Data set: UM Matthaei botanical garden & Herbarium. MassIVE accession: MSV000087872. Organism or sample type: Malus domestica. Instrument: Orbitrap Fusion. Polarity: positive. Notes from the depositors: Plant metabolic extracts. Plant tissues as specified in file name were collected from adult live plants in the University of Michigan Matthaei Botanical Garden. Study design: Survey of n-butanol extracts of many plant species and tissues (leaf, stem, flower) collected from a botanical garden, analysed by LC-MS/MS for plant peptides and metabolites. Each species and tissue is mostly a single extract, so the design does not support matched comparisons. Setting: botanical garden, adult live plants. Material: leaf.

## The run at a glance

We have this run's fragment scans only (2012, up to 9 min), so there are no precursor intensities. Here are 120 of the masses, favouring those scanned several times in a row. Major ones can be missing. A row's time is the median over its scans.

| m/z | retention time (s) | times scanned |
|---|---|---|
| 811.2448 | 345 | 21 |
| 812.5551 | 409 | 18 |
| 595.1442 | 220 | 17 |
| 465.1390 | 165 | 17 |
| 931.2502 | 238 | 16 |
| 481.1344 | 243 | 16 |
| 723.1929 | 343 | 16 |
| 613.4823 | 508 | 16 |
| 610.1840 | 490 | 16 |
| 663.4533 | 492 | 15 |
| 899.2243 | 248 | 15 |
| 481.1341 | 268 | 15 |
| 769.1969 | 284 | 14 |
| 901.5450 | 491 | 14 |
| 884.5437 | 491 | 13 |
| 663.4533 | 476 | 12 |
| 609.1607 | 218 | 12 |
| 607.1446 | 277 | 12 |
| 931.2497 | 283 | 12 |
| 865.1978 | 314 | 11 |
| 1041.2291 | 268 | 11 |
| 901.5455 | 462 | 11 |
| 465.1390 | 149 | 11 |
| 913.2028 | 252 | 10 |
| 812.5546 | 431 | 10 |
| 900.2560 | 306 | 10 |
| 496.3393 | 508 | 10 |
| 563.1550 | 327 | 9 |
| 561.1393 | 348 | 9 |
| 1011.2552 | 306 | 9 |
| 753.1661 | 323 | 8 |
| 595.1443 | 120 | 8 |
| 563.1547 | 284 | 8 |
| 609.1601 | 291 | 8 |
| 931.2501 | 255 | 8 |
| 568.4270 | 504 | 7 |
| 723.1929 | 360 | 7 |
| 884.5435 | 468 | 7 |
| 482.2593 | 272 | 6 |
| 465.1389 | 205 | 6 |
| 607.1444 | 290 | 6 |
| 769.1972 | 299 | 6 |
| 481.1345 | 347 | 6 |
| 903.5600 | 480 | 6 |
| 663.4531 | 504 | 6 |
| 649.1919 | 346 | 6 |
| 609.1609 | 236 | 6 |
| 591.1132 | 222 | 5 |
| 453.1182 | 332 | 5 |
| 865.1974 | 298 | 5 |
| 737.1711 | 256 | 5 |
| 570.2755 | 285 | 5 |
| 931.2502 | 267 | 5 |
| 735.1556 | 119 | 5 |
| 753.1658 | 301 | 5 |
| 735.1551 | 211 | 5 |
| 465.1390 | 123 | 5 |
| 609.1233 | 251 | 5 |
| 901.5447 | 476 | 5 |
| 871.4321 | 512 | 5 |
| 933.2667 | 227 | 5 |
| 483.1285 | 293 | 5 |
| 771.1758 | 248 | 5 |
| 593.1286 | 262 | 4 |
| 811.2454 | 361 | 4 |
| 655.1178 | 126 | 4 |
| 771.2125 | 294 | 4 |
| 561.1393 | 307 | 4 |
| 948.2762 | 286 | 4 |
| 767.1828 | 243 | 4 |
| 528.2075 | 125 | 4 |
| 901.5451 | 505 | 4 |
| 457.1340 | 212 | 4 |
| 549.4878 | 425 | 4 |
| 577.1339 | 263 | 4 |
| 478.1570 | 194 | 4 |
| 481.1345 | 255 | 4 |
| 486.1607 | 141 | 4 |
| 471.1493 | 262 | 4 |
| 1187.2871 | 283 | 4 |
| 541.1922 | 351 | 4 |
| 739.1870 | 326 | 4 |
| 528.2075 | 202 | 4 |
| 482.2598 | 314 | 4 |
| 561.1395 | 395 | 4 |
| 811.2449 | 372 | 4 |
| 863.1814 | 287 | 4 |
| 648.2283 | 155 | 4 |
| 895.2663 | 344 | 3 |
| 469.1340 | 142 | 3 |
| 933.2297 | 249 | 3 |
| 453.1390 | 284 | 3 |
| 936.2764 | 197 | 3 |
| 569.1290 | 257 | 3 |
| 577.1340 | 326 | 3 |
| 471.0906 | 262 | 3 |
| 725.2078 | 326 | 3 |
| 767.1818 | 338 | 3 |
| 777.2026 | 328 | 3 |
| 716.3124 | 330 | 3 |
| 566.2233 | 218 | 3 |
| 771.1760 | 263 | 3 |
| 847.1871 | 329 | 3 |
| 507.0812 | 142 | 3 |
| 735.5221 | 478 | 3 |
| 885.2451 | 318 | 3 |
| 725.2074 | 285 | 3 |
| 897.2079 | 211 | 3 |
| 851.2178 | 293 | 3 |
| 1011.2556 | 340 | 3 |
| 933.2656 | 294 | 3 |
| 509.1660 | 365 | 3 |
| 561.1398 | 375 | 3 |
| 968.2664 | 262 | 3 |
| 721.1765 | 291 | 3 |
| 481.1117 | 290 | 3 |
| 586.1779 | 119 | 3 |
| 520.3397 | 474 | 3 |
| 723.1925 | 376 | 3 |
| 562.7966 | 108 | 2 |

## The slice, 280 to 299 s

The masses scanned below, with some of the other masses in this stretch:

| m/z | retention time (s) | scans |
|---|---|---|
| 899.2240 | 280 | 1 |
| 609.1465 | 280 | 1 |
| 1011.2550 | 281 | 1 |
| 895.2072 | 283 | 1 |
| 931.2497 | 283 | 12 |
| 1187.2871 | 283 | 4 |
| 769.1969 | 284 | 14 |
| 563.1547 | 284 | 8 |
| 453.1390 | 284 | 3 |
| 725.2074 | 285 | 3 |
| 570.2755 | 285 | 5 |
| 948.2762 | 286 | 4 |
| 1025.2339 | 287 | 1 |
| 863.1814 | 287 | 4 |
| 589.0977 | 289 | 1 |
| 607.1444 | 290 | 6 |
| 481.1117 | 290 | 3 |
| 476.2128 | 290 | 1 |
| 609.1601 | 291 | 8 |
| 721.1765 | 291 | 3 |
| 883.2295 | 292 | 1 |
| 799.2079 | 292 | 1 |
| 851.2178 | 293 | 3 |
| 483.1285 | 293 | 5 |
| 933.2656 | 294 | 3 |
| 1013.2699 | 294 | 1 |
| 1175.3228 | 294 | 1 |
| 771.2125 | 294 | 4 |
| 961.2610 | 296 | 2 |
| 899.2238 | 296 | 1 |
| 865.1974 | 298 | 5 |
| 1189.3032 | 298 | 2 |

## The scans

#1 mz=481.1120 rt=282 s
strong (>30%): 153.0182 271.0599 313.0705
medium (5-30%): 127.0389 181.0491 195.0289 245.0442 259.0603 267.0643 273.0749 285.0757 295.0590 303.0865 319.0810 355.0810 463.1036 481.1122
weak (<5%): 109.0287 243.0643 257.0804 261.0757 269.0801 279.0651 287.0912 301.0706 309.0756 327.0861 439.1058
Best ion formula, uncertain: C25H21O10+. Possibly formed in the source.
Peak assignments:
  m/z 481.1122 C25H21O10+ precursor
  m/z 463.1036 C25H19O9+ loss of H2O
  m/z 355.0810 C19H15O7+
  m/z 319.0810 C16H15O7+
  m/z 313.0705 C17H13O6+
  m/z 303.0865 C16H15O6+
  m/z 301.0706 C16H13O6+
  m/z 295.0590 C17H11O5+
  m/z 285.0757 C16H13O5+
  m/z 273.0749 C15H13O5+
  m/z 271.0599 C15H11O5+
  m/z 267.0643 C16H11O4+
  m/z 259.0603 C14H11O5+
  m/z 245.0442 C13H9O5+
  m/z 243.0643 C14H11O4+
  m/z 195.0289 C9H7O5+
  m/z 181.0491 C9H9O4+
  m/z 153.0182 C7H5O4+
  m/z 127.0389 C6H7O3+

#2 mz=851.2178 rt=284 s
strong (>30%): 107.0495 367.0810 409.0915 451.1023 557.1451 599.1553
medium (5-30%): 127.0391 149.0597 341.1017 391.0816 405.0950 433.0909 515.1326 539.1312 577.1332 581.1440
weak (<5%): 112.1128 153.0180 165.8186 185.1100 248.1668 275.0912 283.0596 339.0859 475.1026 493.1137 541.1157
Best ion formula, uncertain: C45H39O17+.
Peak assignments:
  m/z 599.1553 C33H27O11+
  m/z 581.1440 C33H25O10+
  m/z 577.1332 C30H25O12+
  m/z 557.1451 C31H25O10+
  m/z 515.1326 C29H23O9+
  m/z 451.1023 C24H19O9+
  m/z 433.0909 C24H17O8+
  m/z 409.0915 C22H17O8+
  m/z 391.0816 C22H15O7+
  m/z 367.0810 C20H15O7+
  m/z 341.1017 C19H17O6+
  m/z 339.0859 C19H15O6+
  m/z 283.0596 C16H11O5+
  m/z 153.0180 C7H5O4+
  m/z 149.0597 C9H9O2+
  m/z 127.0391 C6H7O3+
  m/z 107.0495 C7H7O+

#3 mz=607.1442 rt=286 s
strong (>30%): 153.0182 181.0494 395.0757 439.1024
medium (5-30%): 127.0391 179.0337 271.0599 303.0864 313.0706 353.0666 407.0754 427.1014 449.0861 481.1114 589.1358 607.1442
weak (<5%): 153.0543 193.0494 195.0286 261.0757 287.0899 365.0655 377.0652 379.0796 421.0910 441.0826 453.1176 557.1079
Ion C31H27O13+, likely [M+H]+ of C31H26O13; structure open.
Peak assignments:
  m/z 607.1442 C31H27O13+ precursor
  m/z 589.1358 C31H25O12+ loss of H2O
  m/z 557.1079 C30H21O11+
  m/z 481.1114 C25H21O10+
  m/z 449.0861 C24H17O9+
  m/z 439.1024 C23H19O9+
  m/z 427.1014 C22H19O9+
  m/z 407.0754 C22H15O8+
  m/z 395.0757 C21H15O8+
  m/z 353.0666 C19H13O7+
  m/z 313.0706 C17H13O6+
  m/z 303.0864 C16H15O6+
  m/z 271.0599 C15H11O5+
  m/z 181.0494 C9H9O4+
  m/z 179.0337 C9H7O4+
  m/z 153.0182 C7H5O4+
  m/z 127.0391 C6H7O3+

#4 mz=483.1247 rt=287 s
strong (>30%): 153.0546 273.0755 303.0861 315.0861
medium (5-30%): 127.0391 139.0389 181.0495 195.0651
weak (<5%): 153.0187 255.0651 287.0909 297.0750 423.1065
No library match. Tentative formulas, best first: C18H28O13P+ 0.21; C23H24NaO10+ 0.17.

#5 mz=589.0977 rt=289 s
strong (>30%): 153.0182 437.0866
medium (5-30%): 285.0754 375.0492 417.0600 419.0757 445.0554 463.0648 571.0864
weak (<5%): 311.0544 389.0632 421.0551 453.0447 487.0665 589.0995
Composition C30H21O13+; not identified further. Likely class: Flavonoids.
Peak assignments:
  m/z 589.0995 C30H21O13+ precursor
  m/z 571.0864 C30H19O12+ loss of H2O
  m/z 463.0648 C24H15O10+
  m/z 445.0554 C24H13O9+
  m/z 437.0866 C23H17O9+
  m/z 419.0757 C23H15O8+
  m/z 417.0600 C23H13O8+
  m/z 375.0492 C21H11O7+
  m/z 311.0544 C17H11O6+
  m/z 285.0754 C16H13O5+
  m/z 153.0182 C7H5O4+

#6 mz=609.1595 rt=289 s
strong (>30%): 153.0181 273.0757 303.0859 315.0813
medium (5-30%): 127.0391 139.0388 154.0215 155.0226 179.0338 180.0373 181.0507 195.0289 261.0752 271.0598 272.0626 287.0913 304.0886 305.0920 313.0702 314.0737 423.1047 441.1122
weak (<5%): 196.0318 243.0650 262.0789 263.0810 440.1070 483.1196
Ion C31H29O13+, likely [M+H]+ of C31H28O13; structure open. Likely class: Flavonoids.
Peak assignments:
  m/z 441.1122 C30H17O4+
  m/z 313.0702 C17H13O6+
  m/z 303.0859 C16H15O6+
  m/z 287.0913 C16H15O5+
  m/z 273.0757 C15H13O5+
  m/z 271.0598 C15H11O5+
  m/z 261.0752 C14H13O5+
  m/z 195.0289 C9H7O5+
  m/z 181.0507 C9H9O4+
  m/z 179.0338 C9H7O4+
  m/z 153.0181 C7H5O4+
  m/z 139.0388 C7H7O3+
  m/z 127.0391 C6H7O3+

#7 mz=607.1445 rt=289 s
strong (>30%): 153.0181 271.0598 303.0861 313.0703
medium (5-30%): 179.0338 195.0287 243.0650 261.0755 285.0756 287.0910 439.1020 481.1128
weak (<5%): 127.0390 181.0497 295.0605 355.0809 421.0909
Ion C31H27O13+, likely [M+H]+ of C31H26O13; structure open. Likely class: Flavonoids.
Peak assignments:
  m/z 481.1128 C25H21O10+
  m/z 439.1020 C23H19O9+
  m/z 313.0703 C17H13O6+
  m/z 303.0861 C16H15O6+
  m/z 287.0910 C16H15O5+
  m/z 285.0756 C16H13O5+
  m/z 271.0598 C15H11O5+
  m/z 261.0755 C14H13O5+
  m/z 243.0650 C14H11O4+
  m/z 195.0287 C9H7O5+
  m/z 179.0338 C9H7O4+
  m/z 153.0181 C7H5O4+
  m/z 127.0390 C6H7O3+

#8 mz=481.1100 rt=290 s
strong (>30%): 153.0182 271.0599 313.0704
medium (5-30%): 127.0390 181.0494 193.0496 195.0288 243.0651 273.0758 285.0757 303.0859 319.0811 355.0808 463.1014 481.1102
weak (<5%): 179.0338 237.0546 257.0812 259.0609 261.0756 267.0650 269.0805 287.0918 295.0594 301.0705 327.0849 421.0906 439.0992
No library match. Tentative formulas, best first: C23H22NaO10+ 0.51; C20H21N2O12+ 0.21. The first would be C23H22O10 as [M+Na]+. If C23H22NaO10+: peaks explained: 463.1014 C23H20NaO9+, 319.0811 C16H15O7+, 313.0704 C17H13O6+, 303.0859 C16H15O6+, 285.0757 C16H13O5+, 273.0758 C15H13O5+, 271.0599 C15H11O5+, 267.0650 C16H11O4+, 259.0609 C14H11O5+, 243.0651 C14H11O4+, 195.0288 C9H7O5+, 193.0496 C10H9O4+, 181.0494 C9H9O4+, 153.0182 C7H5O4+, 127.0390 C6H7O3+.

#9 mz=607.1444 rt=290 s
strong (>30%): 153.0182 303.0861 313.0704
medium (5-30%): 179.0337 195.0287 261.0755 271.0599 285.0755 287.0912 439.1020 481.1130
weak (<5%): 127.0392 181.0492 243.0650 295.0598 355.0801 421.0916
Ion C31H27O13+, likely [M+H]+ of C31H26O13; structure open. Likely class: Flavonoids.
Peak assignments:
  m/z 481.1130 C25H21O10+
  m/z 439.1020 C23H19O9+
  m/z 313.0704 C17H13O6+
  m/z 303.0861 C16H15O6+
  m/z 295.0598 C17H11O5+
  m/z 287.0912 C16H15O5+
  m/z 285.0755 C16H13O5+
  m/z 271.0599 C15H11O5+
  m/z 261.0755 C14H13O5+
  m/z 243.0650 C14H11O4+
  m/z 195.0287 C9H7O5+
  m/z 179.0337 C9H7O4+
  m/z 153.0182 C7H5O4+
  m/z 127.0392 C6H7O3+

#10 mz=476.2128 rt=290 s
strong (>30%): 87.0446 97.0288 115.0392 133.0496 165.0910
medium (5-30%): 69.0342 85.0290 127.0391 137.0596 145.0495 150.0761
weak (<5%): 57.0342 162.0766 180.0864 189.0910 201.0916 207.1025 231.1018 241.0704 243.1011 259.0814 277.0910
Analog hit: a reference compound | CC(C)=CCc1cc(OC2OC(COC3OCC(O)(CO)C3O)C(O)C(O)C2O)ccc1O | [M+NH4]+ | delta -14.0157 | -CH2. Likely C21H30O11, observed as [M+NH4]+. Probably one CH2 fewer (demethylated form or lower homolog); the site is not known. The scaffold is a hypothesis.
Peak assignments:
  m/z 277.0910 C11H17O8+
  m/z 259.0814 C11H15O7+
  m/z 243.1011 C15H15O3+
  m/z 241.0704 C11H13O6+
  m/z 231.1018 C14H15O3+
  m/z 207.1025 C12H15O3+
  m/z 189.0910 C12H13O2+
  m/z 180.0864 C6H14NO5+
  m/z 165.0910 C10H13O2+
  m/z 150.0761 C5H12NO4+
  m/z 145.0495 C6H9O4+
  m/z 133.0496 C5H9O4+
  m/z 127.0391 C6H7O3+
  m/z 115.0392 C5H7O3+
  m/z 97.0288 C5H5O2+
  m/z 87.0446 C4H7O2+
  m/z 85.0290 C4H5O2+
  m/z 69.0342 C4H5O+
  m/z 57.0342 C3H5O+

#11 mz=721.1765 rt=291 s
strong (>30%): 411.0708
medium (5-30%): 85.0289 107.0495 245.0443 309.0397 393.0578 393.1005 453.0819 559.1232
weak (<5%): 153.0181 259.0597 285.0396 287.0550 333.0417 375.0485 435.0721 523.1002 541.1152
Ion C36H33O16+, likely [M+H]+ of C36H32O16; structure open.
Peak assignments:
  m/z 559.1232 C30H23O11+
  m/z 453.0819 C23H17O10+
  m/z 411.0708 C21H15O9+
  m/z 375.0485 C21H11O7+
  m/z 309.0397 C17H9O6+
  m/z 285.0396 C15H9O6+
  m/z 245.0443 C13H9O5+
  m/z 153.0181 C7H5O4+
  m/z 107.0495 C7H7O+
  m/z 85.0289 C4H5O2+

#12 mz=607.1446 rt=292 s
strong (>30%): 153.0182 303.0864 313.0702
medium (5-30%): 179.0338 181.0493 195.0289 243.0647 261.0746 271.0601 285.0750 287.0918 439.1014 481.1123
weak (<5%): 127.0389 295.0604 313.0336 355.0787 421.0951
Ion C31H27O13+, likely [M+H]+ of C31H26O13; structure open. Likely class: Flavonoids.
Peak assignments:
  m/z 481.1123 C25H21O10+
  m/z 439.1014 C23H19O9+
  m/z 313.0702 C17H13O6+
  m/z 303.0864 C16H15O6+
  m/z 287.0918 C16H15O5+
  m/z 285.0750 C16H13O5+
  m/z 271.0601 C15H11O5+
  m/z 243.0647 C14H11O4+
  m/z 195.0289 C9H7O5+
  m/z 181.0493 C9H9O4+
  m/z 179.0338 C9H7O4+
  m/z 153.0182 C7H5O4+
  m/z 127.0389 C6H7O3+

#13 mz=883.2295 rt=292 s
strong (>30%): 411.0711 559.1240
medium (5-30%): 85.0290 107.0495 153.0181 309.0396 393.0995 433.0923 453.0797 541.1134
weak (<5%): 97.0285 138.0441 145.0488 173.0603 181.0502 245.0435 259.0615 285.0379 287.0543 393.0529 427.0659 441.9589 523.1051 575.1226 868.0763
Best ion formula, uncertain: C42H43O21+. Likely class: Flavonoids.
Peak assignments:
  m/z 575.1226 C23H27O17+
  m/z 559.1240 C30H23O11+
  m/z 541.1134 C30H21O10+
  m/z 523.1051 C30H19O9+
  m/z 433.0923 C24H17O8+
  m/z 411.0711 C21H15O9+
  m/z 309.0396 C17H9O6+
  m/z 245.0435 C13H9O5+
  m/z 153.0181 C7H5O4+
  m/z 107.0495 C7H7O+
  m/z 85.0290 C4H5O2+

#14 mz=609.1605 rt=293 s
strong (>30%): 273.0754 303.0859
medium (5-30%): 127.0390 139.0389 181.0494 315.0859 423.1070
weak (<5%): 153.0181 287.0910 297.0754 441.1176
Ion C31H29O13+, likely [M+H]+ of C31H28O13; structure open.
Peak assignments:
  m/z 441.1176 C23H21O9+
  m/z 423.1070 C23H19O8+
  m/z 315.0859 C17H15O6+
  m/z 303.0859 C16H15O6+
  m/z 287.0910 C16H15O5+
  m/z 273.0754 C15H13O5+
  m/z 181.0494 C9H9O4+
  m/z 139.0389 C7H7O3+
  m/z 127.0390 C6H7O3+

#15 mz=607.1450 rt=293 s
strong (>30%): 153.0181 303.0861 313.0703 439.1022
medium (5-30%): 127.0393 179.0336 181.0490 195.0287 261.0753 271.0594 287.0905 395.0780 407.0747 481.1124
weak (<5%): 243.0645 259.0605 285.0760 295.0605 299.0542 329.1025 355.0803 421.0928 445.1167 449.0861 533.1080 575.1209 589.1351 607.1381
Ion C31H27O13+, likely [M+H]+ of C31H26O13; structure open. Likely class: Flavonoids.
Peak assignments:
  m/z 607.1381 C31H27O13+ precursor
  m/z 481.1124 C25H21O10+
  m/z 439.1022 C23H19O9+
  m/z 407.0747 C22H15O8+
  m/z 395.0780 C21H15O8+
  m/z 355.0803 C19H15O7+
  m/z 313.0703 C17H13O6+
  m/z 303.0861 C16H15O6+
  m/z 299.0542 C16H11O6+
  m/z 287.0905 C16H15O5+
  m/z 271.0594 C15H11O5+
  m/z 261.0753 C14H13O5+
  m/z 195.0287 C9H7O5+
  m/z 181.0490 C9H9O4+
  m/z 179.0336 C9H7O4+
  m/z 153.0181 C7H5O4+
  m/z 127.0393 C6H7O3+

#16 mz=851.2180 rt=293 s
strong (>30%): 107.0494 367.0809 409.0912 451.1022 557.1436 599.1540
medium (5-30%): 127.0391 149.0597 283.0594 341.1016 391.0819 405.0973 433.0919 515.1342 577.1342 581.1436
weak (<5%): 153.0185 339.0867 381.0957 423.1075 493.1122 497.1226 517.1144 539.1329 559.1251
Best ion formula, uncertain: C45H39O17+.
Peak assignments:
  m/z 599.1540 C33H27O11+
  m/z 581.1436 C33H25O10+
  m/z 577.1342 C30H25O12+
  m/z 557.1436 C31H25O10+
  m/z 515.1342 C29H23O9+
  m/z 451.1022 C24H19O9+
  m/z 433.0919 C24H17O8+
  m/z 409.0912 C22H17O8+
  m/z 405.0973 C23H17O7+
  m/z 391.0819 C22H15O7+
  m/z 367.0809 C20H15O7+
  m/z 341.1016 C19H17O6+
  m/z 283.0594 C16H11O5+
  m/z 149.0597 C9H9O2+
  m/z 127.0391 C6H7O3+
  m/z 107.0494 C7H7O+

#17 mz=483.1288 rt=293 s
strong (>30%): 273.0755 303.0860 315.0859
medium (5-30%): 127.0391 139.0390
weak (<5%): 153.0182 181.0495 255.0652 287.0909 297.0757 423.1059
Composition C25H23O10+; not identified further.
Peak assignments:
  m/z 315.0859 C17H15O6+
  m/z 303.0860 C16H15O6+
  m/z 297.0757 C17H13O5+
  m/z 287.0909 C16H15O5+
  m/z 273.0755 C15H13O5+
  m/z 181.0495 C9H9O4+
  m/z 139.0390 C7H7O3+
  m/z 127.0391 C6H7O3+

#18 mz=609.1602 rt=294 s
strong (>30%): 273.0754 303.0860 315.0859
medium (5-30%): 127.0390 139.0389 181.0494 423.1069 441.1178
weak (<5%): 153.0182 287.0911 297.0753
Ion C31H29O13+, likely [M+H]+ of C31H28O13; structure open.
Peak assignments:
  m/z 441.1178 C23H21O9+
  m/z 423.1069 C23H19O8+
  m/z 315.0859 C17H15O6+
  m/z 303.0860 C16H15O6+
  m/z 287.0911 C16H15O5+
  m/z 273.0754 C15H13O5+
  m/z 181.0494 C9H9O4+
  m/z 139.0389 C7H7O3+
  m/z 127.0390 C6H7O3+

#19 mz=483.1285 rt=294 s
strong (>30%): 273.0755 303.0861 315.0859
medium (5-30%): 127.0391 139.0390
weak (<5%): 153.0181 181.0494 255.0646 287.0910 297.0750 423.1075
Composition C25H23O10+; not identified further.
Peak assignments:
  m/z 315.0859 C17H15O6+
  m/z 303.0861 C16H15O6+
  m/z 287.0910 C16H15O5+
  m/z 273.0755 C15H13O5+
  m/z 181.0494 C9H9O4+
  m/z 139.0390 C7H7O3+
  m/z 127.0391 C6H7O3+

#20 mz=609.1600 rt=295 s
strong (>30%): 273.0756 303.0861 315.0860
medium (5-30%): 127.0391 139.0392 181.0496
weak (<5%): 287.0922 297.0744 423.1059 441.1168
Ion C31H29O13+, likely [M+H]+ of C31H28O13; structure open. Likely class: Flavonoids.
Peak assignments:
  m/z 441.1168 C23H21O9+
  m/z 423.1059 C23H19O8+
  m/z 315.0860 C17H15O6+
  m/z 303.0861 C16H15O6+
  m/z 287.0922 C16H15O5+
  m/z 273.0756 C15H13O5+
  m/z 181.0496 C9H9O4+
  m/z 139.0392 C7H7O3+
  m/z 127.0391 C6H7O3+

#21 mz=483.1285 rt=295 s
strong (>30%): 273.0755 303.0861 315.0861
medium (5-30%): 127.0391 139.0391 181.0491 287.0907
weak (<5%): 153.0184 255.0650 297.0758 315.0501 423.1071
Composition C25H23O10+; not identified further.
Peak assignments:
  m/z 315.0861 C17H15O6+
  m/z 303.0861 C16H15O6+
  m/z 297.0758 C17H13O5+
  m/z 287.0907 C16H15O5+
  m/z 273.0755 C15H13O5+
  m/z 181.0491 C9H9O4+
  m/z 139.0391 C7H7O3+
  m/z 127.0391 C6H7O3+

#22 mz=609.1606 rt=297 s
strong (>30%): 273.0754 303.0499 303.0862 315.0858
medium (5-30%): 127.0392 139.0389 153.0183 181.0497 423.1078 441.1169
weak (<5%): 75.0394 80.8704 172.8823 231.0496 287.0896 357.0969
Ion C31H29O13+, likely [M+H]+ of C31H28O13; structure open.
Peak assignments:
  m/z 441.1169 C23H21O9+
  m/z 423.1078 C23H19O8+
  m/z 315.0858 C17H15O6+
  m/z 303.0862 C16H15O6+
  m/z 303.0499 C15H11O7+
  m/z 273.0754 C15H13O5+
  m/z 231.0496 C9H11O7+
  m/z 181.0497 C9H9O4+
  m/z 153.0183 C7H5O4+
  m/z 139.0389 C7H7O3+
  m/z 127.0392 C6H7O3+

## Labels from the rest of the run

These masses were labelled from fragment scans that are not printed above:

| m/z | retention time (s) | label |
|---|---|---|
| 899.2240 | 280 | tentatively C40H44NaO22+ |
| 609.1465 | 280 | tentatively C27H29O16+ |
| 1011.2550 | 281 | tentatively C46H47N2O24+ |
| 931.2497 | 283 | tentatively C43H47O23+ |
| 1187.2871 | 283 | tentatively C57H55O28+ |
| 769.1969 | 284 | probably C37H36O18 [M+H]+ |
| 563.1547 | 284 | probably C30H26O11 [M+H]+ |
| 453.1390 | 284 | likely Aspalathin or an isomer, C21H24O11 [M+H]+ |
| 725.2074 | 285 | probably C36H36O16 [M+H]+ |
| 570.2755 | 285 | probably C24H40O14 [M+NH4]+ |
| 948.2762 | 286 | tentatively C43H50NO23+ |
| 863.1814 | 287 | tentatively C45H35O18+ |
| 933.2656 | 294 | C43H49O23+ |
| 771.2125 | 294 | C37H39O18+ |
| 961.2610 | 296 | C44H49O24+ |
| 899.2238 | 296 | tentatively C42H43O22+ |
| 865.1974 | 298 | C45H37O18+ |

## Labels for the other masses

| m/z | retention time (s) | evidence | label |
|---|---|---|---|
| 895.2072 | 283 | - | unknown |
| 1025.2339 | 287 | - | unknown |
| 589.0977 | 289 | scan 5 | C30H21O13+ |
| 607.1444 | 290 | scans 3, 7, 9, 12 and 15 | probably C31H26O13 [M+H]+ |
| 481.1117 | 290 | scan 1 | tentatively C25H21O10+ |
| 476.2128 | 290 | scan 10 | probably C21H30O11 [M+NH4]+ |
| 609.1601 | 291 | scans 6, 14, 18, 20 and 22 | probably C31H28O13 [M+H]+ |
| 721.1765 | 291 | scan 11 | probably C36H32O16 [M+H]+ |
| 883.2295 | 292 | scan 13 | tentatively C42H43O21+ |
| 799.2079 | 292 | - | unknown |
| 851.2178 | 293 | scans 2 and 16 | tentatively C45H39O17+ |
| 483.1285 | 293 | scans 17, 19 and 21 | C25H23O10+ |
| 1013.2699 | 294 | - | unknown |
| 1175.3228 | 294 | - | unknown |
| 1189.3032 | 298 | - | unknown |